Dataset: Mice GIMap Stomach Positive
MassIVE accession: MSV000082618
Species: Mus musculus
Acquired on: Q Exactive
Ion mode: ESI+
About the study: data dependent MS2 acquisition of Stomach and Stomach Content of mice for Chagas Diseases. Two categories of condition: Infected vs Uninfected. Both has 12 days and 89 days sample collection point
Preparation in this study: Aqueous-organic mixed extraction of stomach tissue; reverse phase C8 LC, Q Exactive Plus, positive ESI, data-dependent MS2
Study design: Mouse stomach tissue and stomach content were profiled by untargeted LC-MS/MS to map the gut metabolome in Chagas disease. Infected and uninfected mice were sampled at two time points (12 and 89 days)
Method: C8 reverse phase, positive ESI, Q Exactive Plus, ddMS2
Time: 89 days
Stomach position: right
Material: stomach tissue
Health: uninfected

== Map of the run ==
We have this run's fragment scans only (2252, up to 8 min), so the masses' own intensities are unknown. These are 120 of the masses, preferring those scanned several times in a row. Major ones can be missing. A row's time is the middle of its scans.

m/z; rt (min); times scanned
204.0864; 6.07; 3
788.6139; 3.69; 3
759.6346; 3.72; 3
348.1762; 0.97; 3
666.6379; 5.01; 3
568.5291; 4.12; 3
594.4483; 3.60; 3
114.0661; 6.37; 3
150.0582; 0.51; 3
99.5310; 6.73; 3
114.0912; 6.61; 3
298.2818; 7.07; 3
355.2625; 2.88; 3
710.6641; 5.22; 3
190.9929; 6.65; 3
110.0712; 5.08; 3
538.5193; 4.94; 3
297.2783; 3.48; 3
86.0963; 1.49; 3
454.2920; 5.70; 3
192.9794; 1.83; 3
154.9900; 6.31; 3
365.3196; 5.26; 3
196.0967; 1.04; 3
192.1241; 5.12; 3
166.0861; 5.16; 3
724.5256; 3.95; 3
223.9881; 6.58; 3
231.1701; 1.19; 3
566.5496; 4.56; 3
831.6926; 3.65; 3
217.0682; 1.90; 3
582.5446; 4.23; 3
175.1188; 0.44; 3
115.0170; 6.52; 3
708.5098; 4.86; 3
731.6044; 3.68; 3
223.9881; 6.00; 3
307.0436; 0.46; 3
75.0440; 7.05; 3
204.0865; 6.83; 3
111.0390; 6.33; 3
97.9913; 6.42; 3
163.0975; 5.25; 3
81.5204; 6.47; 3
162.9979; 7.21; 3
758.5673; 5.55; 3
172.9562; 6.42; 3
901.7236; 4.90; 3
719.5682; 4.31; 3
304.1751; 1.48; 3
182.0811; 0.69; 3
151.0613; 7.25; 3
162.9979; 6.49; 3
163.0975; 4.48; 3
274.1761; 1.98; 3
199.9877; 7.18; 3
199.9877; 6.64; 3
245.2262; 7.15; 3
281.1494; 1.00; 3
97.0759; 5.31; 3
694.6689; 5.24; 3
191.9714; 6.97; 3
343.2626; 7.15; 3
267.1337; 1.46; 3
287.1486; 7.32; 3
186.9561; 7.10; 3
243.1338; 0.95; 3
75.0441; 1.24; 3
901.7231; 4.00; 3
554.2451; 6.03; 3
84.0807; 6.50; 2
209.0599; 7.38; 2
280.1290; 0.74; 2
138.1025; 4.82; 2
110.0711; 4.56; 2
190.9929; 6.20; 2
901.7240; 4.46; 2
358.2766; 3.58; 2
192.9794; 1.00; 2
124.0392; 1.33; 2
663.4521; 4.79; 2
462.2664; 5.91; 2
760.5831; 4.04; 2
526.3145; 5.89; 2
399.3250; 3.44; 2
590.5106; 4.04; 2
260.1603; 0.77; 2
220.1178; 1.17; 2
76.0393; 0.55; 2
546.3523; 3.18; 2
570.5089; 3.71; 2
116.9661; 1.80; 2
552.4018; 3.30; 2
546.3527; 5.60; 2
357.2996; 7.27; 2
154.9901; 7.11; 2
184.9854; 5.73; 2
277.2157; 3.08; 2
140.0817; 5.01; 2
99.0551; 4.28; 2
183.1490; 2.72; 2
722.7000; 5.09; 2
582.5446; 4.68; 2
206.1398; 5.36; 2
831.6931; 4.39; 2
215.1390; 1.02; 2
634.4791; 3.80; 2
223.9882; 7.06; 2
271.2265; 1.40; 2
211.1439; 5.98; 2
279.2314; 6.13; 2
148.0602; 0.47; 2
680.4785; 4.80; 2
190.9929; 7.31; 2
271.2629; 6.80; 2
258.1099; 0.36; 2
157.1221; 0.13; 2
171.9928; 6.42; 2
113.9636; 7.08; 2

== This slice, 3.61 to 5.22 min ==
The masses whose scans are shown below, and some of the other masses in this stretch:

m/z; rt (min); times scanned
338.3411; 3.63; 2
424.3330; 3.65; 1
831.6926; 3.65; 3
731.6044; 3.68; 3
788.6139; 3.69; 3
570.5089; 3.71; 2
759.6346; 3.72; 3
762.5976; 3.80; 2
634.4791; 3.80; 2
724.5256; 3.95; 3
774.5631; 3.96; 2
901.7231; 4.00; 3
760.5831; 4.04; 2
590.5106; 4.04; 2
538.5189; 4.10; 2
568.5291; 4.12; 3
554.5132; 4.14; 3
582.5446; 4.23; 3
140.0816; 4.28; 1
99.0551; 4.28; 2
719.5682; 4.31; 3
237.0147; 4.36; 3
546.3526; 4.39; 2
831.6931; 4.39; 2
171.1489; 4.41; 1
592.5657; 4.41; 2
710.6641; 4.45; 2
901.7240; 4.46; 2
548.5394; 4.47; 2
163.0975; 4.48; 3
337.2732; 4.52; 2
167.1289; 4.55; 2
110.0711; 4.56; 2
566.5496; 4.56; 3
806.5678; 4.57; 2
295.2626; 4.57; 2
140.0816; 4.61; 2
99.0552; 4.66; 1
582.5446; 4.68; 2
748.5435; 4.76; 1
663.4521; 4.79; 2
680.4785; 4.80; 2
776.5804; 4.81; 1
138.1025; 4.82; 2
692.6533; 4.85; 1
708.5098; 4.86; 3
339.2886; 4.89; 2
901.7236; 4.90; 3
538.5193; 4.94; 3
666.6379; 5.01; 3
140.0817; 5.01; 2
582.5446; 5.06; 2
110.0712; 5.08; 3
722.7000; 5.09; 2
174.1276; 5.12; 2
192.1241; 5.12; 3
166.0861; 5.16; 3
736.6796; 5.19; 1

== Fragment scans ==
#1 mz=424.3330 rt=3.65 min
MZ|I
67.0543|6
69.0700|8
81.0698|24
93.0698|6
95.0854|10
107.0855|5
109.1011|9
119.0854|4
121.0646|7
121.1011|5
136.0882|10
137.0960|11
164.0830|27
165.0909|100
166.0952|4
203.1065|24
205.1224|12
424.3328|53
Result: Precursor ion composition C29H44O2+; no structure assigned.
Peak formulas, by exact mass:
- 67.0543 C5H7+
- 69.0700 C5H9+
- 81.0698 C6H9+
- 93.0698 C7H9+
- 95.0854 C7H11+
- 107.0855 C8H11+
- 109.1011 C8H13+
- 119.0854 C9H11+
- 121.0646 C8H9O+
- 121.1011 C9H13+
- 136.0882 C9H12O+•
- 137.0960 C9H13O+
- 164.0830 C10H12O2+•
- 165.0909 C10H13O2+
- 203.1065 C13H15O2+
- 205.1224 C13H17O2+
- 424.3328 C29H44O2+ (precursor)

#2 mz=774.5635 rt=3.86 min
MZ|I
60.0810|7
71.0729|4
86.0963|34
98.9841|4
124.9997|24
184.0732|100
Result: Composition C42H81NO9P+; not identified further. Likely class: Glycerophospholipids.
Peak formulas, by exact mass:
- 60.0810 C3H10N+
- 86.0963 C5H12N+
- 98.9841 H4O4P+
- 124.9997 C2H6O4P+
- 184.0732 C5H15NO4P+

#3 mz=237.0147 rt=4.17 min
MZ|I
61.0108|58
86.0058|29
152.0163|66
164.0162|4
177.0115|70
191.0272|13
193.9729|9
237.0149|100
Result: Tentatively 2-(4,5-dihydro-1,3-thiazol-2-yl)-1,3-benzothiazol-6-ol, Oc1ccc2nc(C3=NCCS3)sc2c1 (C10H8N2OS2, [M+H]+). Likely class: Benzothiazoles.
Peak formulas, by exact mass:
- 61.0108 C2H5S+
- 86.0058 C3H4NS+
- 152.0163 C7H6NOS+
- 164.0162 C8H6NOS+
- 177.0115 C8H5N2OS+
- 191.0272 C9H7N2OS+
- 237.0149 C10H9N2OS2+ (precursor)
Ranked candidates for C10H8N2OS2 [M+H]+:
- 2-(4,5-dihydro-1,3-thiazol-2-yl)-1,3-benzothiazol-6-ol, Oc1ccc2nc(C3=NCCS3)sc2c1, p=51%
- 2-(4,5-dihydro-1,3-thiazol-2-yl)-1,2-benzothiazol-3-one, O=c1c2ccccc2sn1C1=NCCS1, p=4%
- 2-(4,5-dihydro-1,3-thiazol-2-yl)-1,3-benzothiazol-4-ol, Oc1cccc2sc(C3=NCCS3)nc12, p=4%
- not listed, p=41%

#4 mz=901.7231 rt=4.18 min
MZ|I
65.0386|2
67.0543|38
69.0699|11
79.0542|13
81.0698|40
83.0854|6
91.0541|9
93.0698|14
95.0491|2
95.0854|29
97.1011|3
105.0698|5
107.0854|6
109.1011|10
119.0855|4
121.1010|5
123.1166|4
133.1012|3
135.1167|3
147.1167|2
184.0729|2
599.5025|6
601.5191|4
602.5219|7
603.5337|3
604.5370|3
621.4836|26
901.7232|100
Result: Ion formula probably C57H98NaO6+.
Peak formulas, by exact mass:
- 65.0386 C5H5+
- 67.0543 C5H7+
- 69.0699 C5H9+
- 79.0542 C6H7+
- 81.0698 C6H9+
- 83.0854 C6H11+
- 91.0541 C7H7+
- 93.0698 C7H9+
- 95.0491 C6H7O+
- 95.0854 C7H11+
- 97.1011 C7H13+
- 105.0698 C8H9+
- 107.0854 C8H11+
- 109.1011 C8H13+
- 119.0855 C9H11+
- 121.1010 C9H13+
- 123.1166 C9H15+
- 133.1012 C10H13+
- 135.1167 C10H15+
- 147.1167 C11H15+
- 601.5191 C39H69O4+
- 621.4836 C39H66NaO4+
- 901.7232 C57H98NaO6+ (precursor)

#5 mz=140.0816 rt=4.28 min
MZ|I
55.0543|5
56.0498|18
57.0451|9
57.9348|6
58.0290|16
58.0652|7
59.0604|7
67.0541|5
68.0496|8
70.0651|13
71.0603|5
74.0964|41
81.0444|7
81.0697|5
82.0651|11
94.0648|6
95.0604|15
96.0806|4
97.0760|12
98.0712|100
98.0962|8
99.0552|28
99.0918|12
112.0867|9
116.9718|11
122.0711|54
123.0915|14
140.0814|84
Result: Likely formula C6H9N3O ([M+H]+, ion C6H10N3O+).
Peak formulas, by exact mass:
- 55.0543 C4H7+
- 56.0498 C3H6N+
- 57.0451 C2H5N2+
- 58.0290 C2H4NO+
- 58.0652 C3H8N+
- 59.0604 C2H7N2+
- 67.0541 C5H7+
- 68.0496 C4H6N+
- 70.0651 C4H8N+
- 71.0603 C3H7N2+
- 81.0444 C4H5N2+
- 82.0651 C5H8N+
- 95.0604 C5H7N2+
- 97.0760 C5H9N2+
- 98.0712 C4H8N3+
- 99.0552 C4H7N2O+
- 112.0867 C5H10N3+
- 122.0711 C6H8N3+
- 140.0814 C6H10N3O+ (precursor)

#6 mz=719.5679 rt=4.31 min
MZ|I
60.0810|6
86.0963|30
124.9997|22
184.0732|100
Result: Likely formula C39H79N2O7P ([M+H]+, ion C39H80N2O7P+).
Peak formulas, by exact mass:
- 60.0810 C3H10N+
- 86.0963 C5H12N+
- 124.9997 C2H6O4P+
- 184.0732 C5H15NO4P+

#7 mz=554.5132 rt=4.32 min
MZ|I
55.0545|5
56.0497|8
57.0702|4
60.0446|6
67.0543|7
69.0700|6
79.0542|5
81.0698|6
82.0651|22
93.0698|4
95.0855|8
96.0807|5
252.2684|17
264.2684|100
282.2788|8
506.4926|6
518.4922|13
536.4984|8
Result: Composition C34H68NO4+; not identified further. Likely class: Sphingolipids.
Peak formulas, by exact mass:
- 55.0545 C4H7+
- 56.0497 C3H6N+
- 57.0702 C4H9+
- 60.0446 C2H6NO+
- 67.0543 C5H7+
- 69.0700 C5H9+
- 79.0542 C6H7+
- 81.0698 C6H9+
- 82.0651 C5H8N+
- 93.0698 C7H9+
- 95.0855 C7H11+
- 96.0807 C6H10N+
- 252.2684 C17H34N+
- 264.2684 C18H34N+
- 282.2788 C18H36NO+
- 506.4926 C33H64NO2+
- 518.4922 C34H64NO2+

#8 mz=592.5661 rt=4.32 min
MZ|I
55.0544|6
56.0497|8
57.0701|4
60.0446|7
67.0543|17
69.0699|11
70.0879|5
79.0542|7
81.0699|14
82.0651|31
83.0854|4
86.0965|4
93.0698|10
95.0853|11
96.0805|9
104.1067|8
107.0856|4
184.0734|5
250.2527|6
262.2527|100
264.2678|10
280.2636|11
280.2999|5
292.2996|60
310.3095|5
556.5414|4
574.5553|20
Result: A weak lead: Cer 38:2;O2, C38H73NO3, [M+H]+.
Peak formulas, by exact mass:
- 55.0544 C4H7+
- 56.0497 C3H6N+
- 57.0701 C4H9+
- 60.0446 C2H6NO+
- 67.0543 C5H7+
- 69.0699 C5H9+
- 79.0542 C6H7+
- 81.0699 C6H9+
- 82.0651 C5H8N+
- 83.0854 C6H11+
- 86.0965 C5H12N+
- 93.0698 C7H9+
- 95.0853 C7H11+
- 96.0805 C6H10N+
- 104.1067 C5H14NO+
- 107.0856 C8H11+
- 250.2527 C17H32N+
- 262.2527 C18H32N+
- 264.2678 C18H34N+
- 280.2636 C18H34NO+
- 280.2999 C19H38N+
- 292.2996 C20H38N+
- 310.3095 C20H40NO+
- 574.5553 C38H72NO2+

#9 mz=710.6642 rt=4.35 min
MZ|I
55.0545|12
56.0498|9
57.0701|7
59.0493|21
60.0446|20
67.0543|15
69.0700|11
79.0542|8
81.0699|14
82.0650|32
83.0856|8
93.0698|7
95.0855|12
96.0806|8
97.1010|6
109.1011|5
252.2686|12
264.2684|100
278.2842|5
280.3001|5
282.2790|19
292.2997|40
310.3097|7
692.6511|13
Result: Ion formula probably C44H88NO5+.
Peak formulas, by exact mass:
- 55.0545 C4H7+
- 56.0498 C3H6N+
- 57.0701 C4H9+
- 59.0493 C3H7O+
- 60.0446 C2H6NO+
- 67.0543 C5H7+
- 69.0700 C5H9+
- 79.0542 C6H7+
- 81.0699 C6H9+
- 82.0650 C5H8N+
- 83.0856 C6H11+
- 93.0698 C7H9+
- 95.0855 C7H11+
- 96.0806 C6H10N+
- 97.1010 C7H13+
- 109.1011 C8H13+
- 252.2686 C17H34N+
- 264.2684 C18H34N+
- 278.2842 C19H36N+
- 280.3001 C19H38N+
- 282.2790 C18H36NO+
- 292.2997 C20H38N+
- 310.3097 C20H40NO+

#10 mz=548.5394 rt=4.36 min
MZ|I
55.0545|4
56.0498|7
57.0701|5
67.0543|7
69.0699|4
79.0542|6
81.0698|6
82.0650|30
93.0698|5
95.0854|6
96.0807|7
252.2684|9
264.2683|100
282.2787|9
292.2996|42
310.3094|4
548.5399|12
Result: Composition C36H70NO2+; not identified further. Likely class: Sphingolipids.
Peak formulas, by exact mass:
- 55.0545 C4H7+
- 56.0498 C3H6N+
- 57.0701 C4H9+
- 67.0543 C5H7+
- 69.0699 C5H9+
- 79.0542 C6H7+
- 81.0698 C6H9+
- 82.0650 C5H8N+
- 93.0698 C7H9+
- 95.0854 C7H11+
- 96.0807 C6H10N+
- 252.2684 C17H34N+
- 264.2683 C18H34N+
- 282.2787 C18H36NO+
- 292.2996 C20H38N+
- 310.3094 C20H40NO+
- 548.5399 C36H70NO2+ (precursor)

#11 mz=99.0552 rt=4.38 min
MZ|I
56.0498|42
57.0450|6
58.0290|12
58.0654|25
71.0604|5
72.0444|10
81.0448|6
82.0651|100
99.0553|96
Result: Likely formula C4H6N2O ([M+H]+, ion C4H7N2O+).

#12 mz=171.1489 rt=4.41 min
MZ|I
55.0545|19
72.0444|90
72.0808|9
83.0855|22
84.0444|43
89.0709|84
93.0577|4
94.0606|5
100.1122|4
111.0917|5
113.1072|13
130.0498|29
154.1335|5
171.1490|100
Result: Likely formula C9H18N2O ([M+H]+, ion C9H19N2O+).
Peak formulas, by exact mass:
- 55.0545 C4H7+
- 72.0444 C3H6NO+
- 72.0808 C4H10N+
- 83.0855 C6H11+
- 84.0444 C4H6NO+
- 89.0709 C3H9N2O+
- 100.1122 C6H14N+
- 111.0917 C6H11N2+
- 113.1072 C6H13N2+
- 171.1490 C9H19N2O+ (precursor)

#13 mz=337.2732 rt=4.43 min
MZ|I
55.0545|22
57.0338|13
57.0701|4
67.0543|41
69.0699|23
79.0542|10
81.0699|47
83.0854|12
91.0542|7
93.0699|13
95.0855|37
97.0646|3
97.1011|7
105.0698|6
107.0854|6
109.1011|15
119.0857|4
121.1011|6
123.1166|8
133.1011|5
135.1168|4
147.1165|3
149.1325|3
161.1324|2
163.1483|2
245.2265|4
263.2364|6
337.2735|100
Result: Probably MG 18:2, C21H38O4, as [M+H-H2O]+.
Peak formulas, by exact mass:
- 55.0545 C4H7+
- 57.0338 C3H5O+
- 57.0701 C4H9+
- 67.0543 C5H7+
- 69.0699 C5H9+
- 79.0542 C6H7+
- 81.0699 C6H9+
- 83.0854 C6H11+
- 91.0542 C7H7+
- 93.0699 C7H9+
- 95.0855 C7H11+
- 97.0646 C6H9O+
- 97.1011 C7H13+
- 105.0698 C8H9+
- 107.0854 C8H11+
- 109.1011 C8H13+
- 119.0857 C9H11+
- 121.1011 C9H13+
- 123.1166 C9H15+
- 133.1011 C10H13+
- 135.1168 C10H15+
- 147.1165 C11H15+
- 149.1325 C11H17+
- 161.1324 C12H17+
- 163.1483 C12H19+
- 245.2265 C18H29+
- 263.2364 C18H31O+
- 337.2735 C21H37O3+ (precursor)

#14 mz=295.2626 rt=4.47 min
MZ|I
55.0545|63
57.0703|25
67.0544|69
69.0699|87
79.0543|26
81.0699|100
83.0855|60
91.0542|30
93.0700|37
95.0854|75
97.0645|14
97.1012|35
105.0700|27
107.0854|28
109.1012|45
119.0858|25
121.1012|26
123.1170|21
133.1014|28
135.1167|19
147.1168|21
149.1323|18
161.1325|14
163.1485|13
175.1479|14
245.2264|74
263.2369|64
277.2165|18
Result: A weak lead: FA 18:1;O methyl ester, C19H36O3, [M+H-H2O]+.
Peak formulas, by exact mass:
- 55.0545 C4H7+
- 57.0703 C4H9+
- 67.0544 C5H7+
- 69.0699 C5H9+
- 79.0543 C6H7+
- 81.0699 C6H9+
- 83.0855 C6H11+
- 91.0542 C7H7+
- 93.0700 C7H9+
- 95.0854 C7H11+
- 97.0645 C6H9O+
- 97.1012 C7H13+
- 105.0700 C8H9+
- 107.0854 C8H11+
- 109.1012 C8H13+
- 119.0858 C9H11+
- 121.1012 C9H13+
- 123.1170 C9H15+
- 133.1014 C10H13+
- 135.1167 C10H15+
- 147.1168 C11H15+
- 149.1323 C11H17+
- 161.1325 C12H17+
- 163.1485 C12H19+
- 245.2264 C18H29+
- 263.2369 C18H31O+

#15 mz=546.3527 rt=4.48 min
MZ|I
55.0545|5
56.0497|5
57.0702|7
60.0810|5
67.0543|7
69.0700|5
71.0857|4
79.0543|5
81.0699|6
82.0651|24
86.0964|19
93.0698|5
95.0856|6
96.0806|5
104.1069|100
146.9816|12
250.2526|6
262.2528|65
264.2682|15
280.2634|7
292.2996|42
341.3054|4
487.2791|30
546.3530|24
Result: Probably LPC 18:0, C26H54NO7P, as [M+Na]+.
Peak formulas, by exact mass:
- 55.0545 C4H7+
- 56.0497 C3H6N+
- 57.0702 C4H9+
- 60.0810 C3H10N+
- 67.0543 C5H7+
- 69.0700 C5H9+
- 71.0857 C5H11+
- 79.0543 C6H7+
- 81.0699 C6H9+
- 82.0651 C5H8N+
- 86.0964 C5H12N+
- 93.0698 C7H9+
- 95.0856 C7H11+
- 96.0806 C6H10N+
- 104.1069 C5H14NO+
- 146.9816 C2H5NaO4P+
- 250.2526 C17H32N+
- 262.2528 C18H32N+
- 264.2682 C18H34N+
- 280.2634 C18H34NO+
- 292.2996 C20H38N+
- 341.3054 C21H41O3+
- 487.2791 C23H45NaO7P+
- 546.3530 C26H54NNaO7P+ (precursor)

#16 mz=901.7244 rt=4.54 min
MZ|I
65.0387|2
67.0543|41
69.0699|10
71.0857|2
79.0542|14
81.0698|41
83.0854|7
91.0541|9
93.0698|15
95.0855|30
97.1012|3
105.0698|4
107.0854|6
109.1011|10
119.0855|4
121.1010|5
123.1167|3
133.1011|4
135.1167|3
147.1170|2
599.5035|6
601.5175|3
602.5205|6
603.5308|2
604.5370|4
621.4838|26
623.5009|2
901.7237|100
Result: Ion formula probably C57H98NaO6+.
Peak formulas, by exact mass:
- 65.0387 C5H5+
- 67.0543 C5H7+
- 69.0699 C5H9+
- 71.0857 C5H11+
- 79.0542 C6H7+
- 81.0698 C6H9+
- 83.0854 C6H11+
- 91.0541 C7H7+
- 93.0698 C7H9+
- 95.0855 C7H11+
- 97.1012 C7H13+
- 105.0698 C8H9+
- 107.0854 C8H11+
- 109.1011 C8H13+
- 119.0855 C9H11+
- 121.1010 C9H13+
- 123.1167 C9H15+
- 133.1011 C10H13+
- 135.1167 C10H15+
- 147.1170 C11H15+
- 599.5035 C39H67O4+
- 603.5308 C37H72NaO4+
- 621.4838 C39H66NaO4+
- 901.7237 C57H98NaO6+ (precursor)

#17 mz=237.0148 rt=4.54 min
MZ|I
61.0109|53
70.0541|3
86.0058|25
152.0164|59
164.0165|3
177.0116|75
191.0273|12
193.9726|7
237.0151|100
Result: Tentatively 2-(4,5-dihydro-1,3-thiazol-2-yl)-1,3-benzothiazol-6-ol, Oc1ccc2nc(C3=NCCS3)sc2c1 (C10H8N2OS2, [M+H]+). Likely class: Benzothiazoles.
Peak formulas, by exact mass:
- 61.0109 C2H5S+
- 86.0058 C3H4NS+
- 152.0164 C7H6NOS+
- 164.0165 C8H6NOS+
- 177.0116 C8H5N2OS+
- 191.0273 C9H7N2OS+
- 237.0151 C10H9N2OS2+ (precursor)
Ranked candidates for C10H8N2OS2 [M+H]+:
- 2-(4,5-dihydro-1,3-thiazol-2-yl)-1,3-benzothiazol-6-ol, Oc1ccc2nc(C3=NCCS3)sc2c1, p=51%
- 2-(4,5-dihydro-1,3-thiazol-2-yl)-1,2-benzothiazol-3-one, O=c1c2ccccc2sn1C1=NCCS1, p=4%
- 2-(4,5-dihydro-1,3-thiazol-2-yl)-1,3-benzothiazol-4-ol, Oc1cccc2sc(C3=NCCS3)nc12, p=4%
- not listed, p=41%

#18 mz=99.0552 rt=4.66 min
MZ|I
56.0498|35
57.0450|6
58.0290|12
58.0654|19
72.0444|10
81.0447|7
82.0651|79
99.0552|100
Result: Likely formula C4H6N2O ([M+H]+, ion C4H7N2O+).

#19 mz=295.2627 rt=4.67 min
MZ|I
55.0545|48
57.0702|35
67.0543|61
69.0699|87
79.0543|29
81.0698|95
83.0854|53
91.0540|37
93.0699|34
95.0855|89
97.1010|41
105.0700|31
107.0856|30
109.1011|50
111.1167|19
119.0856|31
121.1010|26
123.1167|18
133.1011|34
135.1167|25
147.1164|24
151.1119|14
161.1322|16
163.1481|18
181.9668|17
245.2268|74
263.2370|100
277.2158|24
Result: A weak lead: FA 18:1;O methyl ester, C19H36O3, [M+H-H2O]+.
Peak formulas, by exact mass:
- 55.0545 C4H7+
- 57.0702 C4H9+
- 67.0543 C5H7+
- 69.0699 C5H9+
- 79.0543 C6H7+
- 81.0698 C6H9+
- 83.0854 C6H11+
- 91.0540 C7H7+
- 93.0699 C7H9+
- 95.0855 C7H11+
- 97.1010 C7H13+
- 105.0700 C8H9+
- 107.0856 C8H11+
- 109.1011 C8H13+
- 111.1167 C8H15+
- 119.0856 C9H11+
- 121.1010 C9H13+
- 123.1167 C9H15+
- 133.1011 C10H13+
- 135.1167 C10H15+
- 147.1164 C11H15+
- 151.1119 C10H15O+
- 161.1322 C12H17+
- 163.1481 C12H19+
- 245.2268 C18H29+
- 263.2370 C18H31O+

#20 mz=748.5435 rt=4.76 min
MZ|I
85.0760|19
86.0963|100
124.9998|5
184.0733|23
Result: Ranked ion formulas (unconfirmed): C40H75N3NaO8+ 0.13. Small ions: 86.0963 C5H12N+, 85.0760 C4H9N2+.

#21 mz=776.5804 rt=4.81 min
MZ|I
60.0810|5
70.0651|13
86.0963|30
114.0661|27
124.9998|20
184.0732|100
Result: Likely formula C42H82NO9P ([M+H]+, ion C42H83NO9P+). Likely class: Glycerophospholipids.
Peak formulas, by exact mass:
- 60.0810 C3H10N+
- 70.0651 C4H8N+
- 86.0963 C5H12N+
- 124.9998 C2H6O4P+
- 184.0732 C5H15NO4P+

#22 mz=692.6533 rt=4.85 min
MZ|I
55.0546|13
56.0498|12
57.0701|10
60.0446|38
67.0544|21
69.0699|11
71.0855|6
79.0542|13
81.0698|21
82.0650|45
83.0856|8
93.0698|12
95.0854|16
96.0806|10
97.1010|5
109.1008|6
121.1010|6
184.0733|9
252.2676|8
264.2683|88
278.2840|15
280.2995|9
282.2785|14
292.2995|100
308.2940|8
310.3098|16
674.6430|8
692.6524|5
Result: Ion formula probably C44H86NO4+. Another ion of the same compound would help confirm this.
Peak formulas, by exact mass:
- 55.0546 C4H7+
- 56.0498 C3H6N+
- 57.0701 C4H9+
- 60.0446 C2H6NO+
- 67.0544 C5H7+
- 69.0699 C5H9+
- 71.0855 C5H11+
- 79.0542 C6H7+
- 81.0698 C6H9+
- 82.0650 C5H8N+
- 83.0856 C6H11+
- 93.0698 C7H9+
- 95.0854 C7H11+
- 96.0806 C6H10N+
- 97.1010 C7H13+
- 109.1008 C8H13+
- 121.1010 C9H13+
- 252.2676 C17H34N+
- 264.2683 C18H34N+
- 278.2840 C19H36N+
- 280.2995 C19H38N+
- 282.2785 C18H36NO+
- 292.2995 C20H38N+
- 308.2940 C20H38NO+
- 310.3098 C20H40NO+
- 674.6430 C44H84NO3+
- 692.6524 C44H86NO4+ (precursor)

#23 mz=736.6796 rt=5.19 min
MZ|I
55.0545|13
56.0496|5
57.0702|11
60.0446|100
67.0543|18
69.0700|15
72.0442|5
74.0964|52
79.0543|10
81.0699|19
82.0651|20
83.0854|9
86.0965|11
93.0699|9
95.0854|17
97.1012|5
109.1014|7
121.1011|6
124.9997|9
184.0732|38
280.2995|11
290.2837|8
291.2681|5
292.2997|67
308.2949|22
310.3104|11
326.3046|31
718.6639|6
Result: Formula only (level 4): ion C46H90NO5+; adduct uncertain.
Peak formulas, by exact mass:
- 55.0545 C4H7+
- 57.0702 C4H9+
- 67.0543 C5H7+
- 69.0700 C5H9+
- 79.0543 C6H7+
- 81.0699 C6H9+
- 83.0854 C6H11+
- 93.0699 C7H9+
- 95.0854 C7H11+
- 97.1012 C7H13+
- 109.1014 C8H13+
- 121.1011 C9H13+
- 280.2995 C19H38N+
- 290.2837 C20H36N+
- 291.2681 C20H35O+
- 292.2997 C20H38N+
- 308.2949 C20H38NO+
- 310.3104 C20H40NO+
- 326.3046 C20H40NO2+

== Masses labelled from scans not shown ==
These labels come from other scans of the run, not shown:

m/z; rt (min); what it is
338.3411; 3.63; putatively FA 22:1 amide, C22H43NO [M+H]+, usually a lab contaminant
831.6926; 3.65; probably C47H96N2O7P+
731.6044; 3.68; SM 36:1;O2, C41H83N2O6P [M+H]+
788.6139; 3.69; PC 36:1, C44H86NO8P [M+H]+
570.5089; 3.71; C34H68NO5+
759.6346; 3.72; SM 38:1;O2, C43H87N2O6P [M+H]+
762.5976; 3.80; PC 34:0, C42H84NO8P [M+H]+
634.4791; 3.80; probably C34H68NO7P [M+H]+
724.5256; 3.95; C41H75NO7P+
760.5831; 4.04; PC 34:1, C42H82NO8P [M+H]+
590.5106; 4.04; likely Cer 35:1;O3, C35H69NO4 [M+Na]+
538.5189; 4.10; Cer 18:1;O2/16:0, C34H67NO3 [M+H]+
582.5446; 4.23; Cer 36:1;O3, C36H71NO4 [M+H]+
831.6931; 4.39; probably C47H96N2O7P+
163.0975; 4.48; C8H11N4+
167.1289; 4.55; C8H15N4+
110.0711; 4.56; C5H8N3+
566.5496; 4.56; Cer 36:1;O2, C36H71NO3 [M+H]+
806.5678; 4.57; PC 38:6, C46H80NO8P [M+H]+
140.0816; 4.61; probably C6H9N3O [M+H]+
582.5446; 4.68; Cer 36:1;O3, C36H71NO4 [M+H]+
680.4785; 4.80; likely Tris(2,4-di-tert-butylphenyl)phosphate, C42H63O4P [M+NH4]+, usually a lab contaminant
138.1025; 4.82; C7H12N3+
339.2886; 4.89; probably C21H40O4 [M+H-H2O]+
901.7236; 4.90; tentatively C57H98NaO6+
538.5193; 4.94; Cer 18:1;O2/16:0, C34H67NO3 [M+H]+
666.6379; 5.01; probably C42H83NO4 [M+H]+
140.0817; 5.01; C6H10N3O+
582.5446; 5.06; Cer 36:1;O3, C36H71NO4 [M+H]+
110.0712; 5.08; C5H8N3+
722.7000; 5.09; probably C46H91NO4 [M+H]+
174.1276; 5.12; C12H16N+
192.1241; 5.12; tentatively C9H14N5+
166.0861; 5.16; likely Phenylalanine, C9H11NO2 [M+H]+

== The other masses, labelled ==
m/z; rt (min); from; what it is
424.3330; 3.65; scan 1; C29H44O2+
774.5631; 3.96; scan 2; C42H81NO9P+
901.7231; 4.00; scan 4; tentatively C57H98NaO6+
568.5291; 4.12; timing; probably [M+H]+ of the molecule that gives 590.5106 (likely Cer 35:1;O3)
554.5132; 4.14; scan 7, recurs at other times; C34H68NO4+ (perhaps background, or a peak's tail)
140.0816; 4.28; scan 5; probably C6H9N3O [M+H]+
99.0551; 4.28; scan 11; probably C4H6N2O [M+H]+
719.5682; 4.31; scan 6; probably C39H79N2O7P [M+H]+
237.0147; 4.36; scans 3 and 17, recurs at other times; tentatively 2-(4,5-dihydro-1,3-thiazol-2-yl)-1,3-benzothiazol-6-ol, C10H8N2OS2 [M+H]+ (perhaps background, or a peak's tail)
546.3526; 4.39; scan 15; likely LPC 18:0, C26H54NO7P [M+Na]+
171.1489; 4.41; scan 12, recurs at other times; probably C9H18N2O [M+H]+ (perhaps background, or a peak's tail)
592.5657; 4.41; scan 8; tentatively Cer 38:2;O2, C38H73NO3 [M+H]+
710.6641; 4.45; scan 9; tentatively C44H88NO5+
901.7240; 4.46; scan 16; tentatively C57H98NaO6+
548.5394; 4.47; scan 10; C36H70NO2+
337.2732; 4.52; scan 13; likely MG 18:2, C21H38O4 [M+H-H2O]+
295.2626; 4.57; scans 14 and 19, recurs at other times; tentatively FA 18:1;O methyl ester, C19H36O3 [M+H-H2O]+ (perhaps background, or a peak's tail)
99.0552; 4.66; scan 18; probably C4H6N2O [M+H]+
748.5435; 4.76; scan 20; unknown
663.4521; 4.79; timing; probably [M+H]+ of the molecule that gives 680.4785 (likely Tris(2,4-di-tert-butylphenyl)phosphate), usually a lab contaminant
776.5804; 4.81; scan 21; probably C42H82NO9P [M+H]+
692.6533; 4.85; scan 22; tentatively C44H86NO4+
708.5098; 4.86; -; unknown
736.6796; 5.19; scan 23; C46H90NO5+

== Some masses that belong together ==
- At 4.04 min, 2 masses probably come from one molecule, likely Cer 35:1;O3 (C35H69NO4): 590.5106 [M+Na]+ and 568.5291 [M+H]+.
- At 4.80 min, 2 masses probably come from one molecule, likely Tris(2,4-di-tert-butylphenyl)phosphate (C42H63O4P), usually a lab contaminant: 680.4785 [M+NH4]+ and 663.4521 [M+H]+.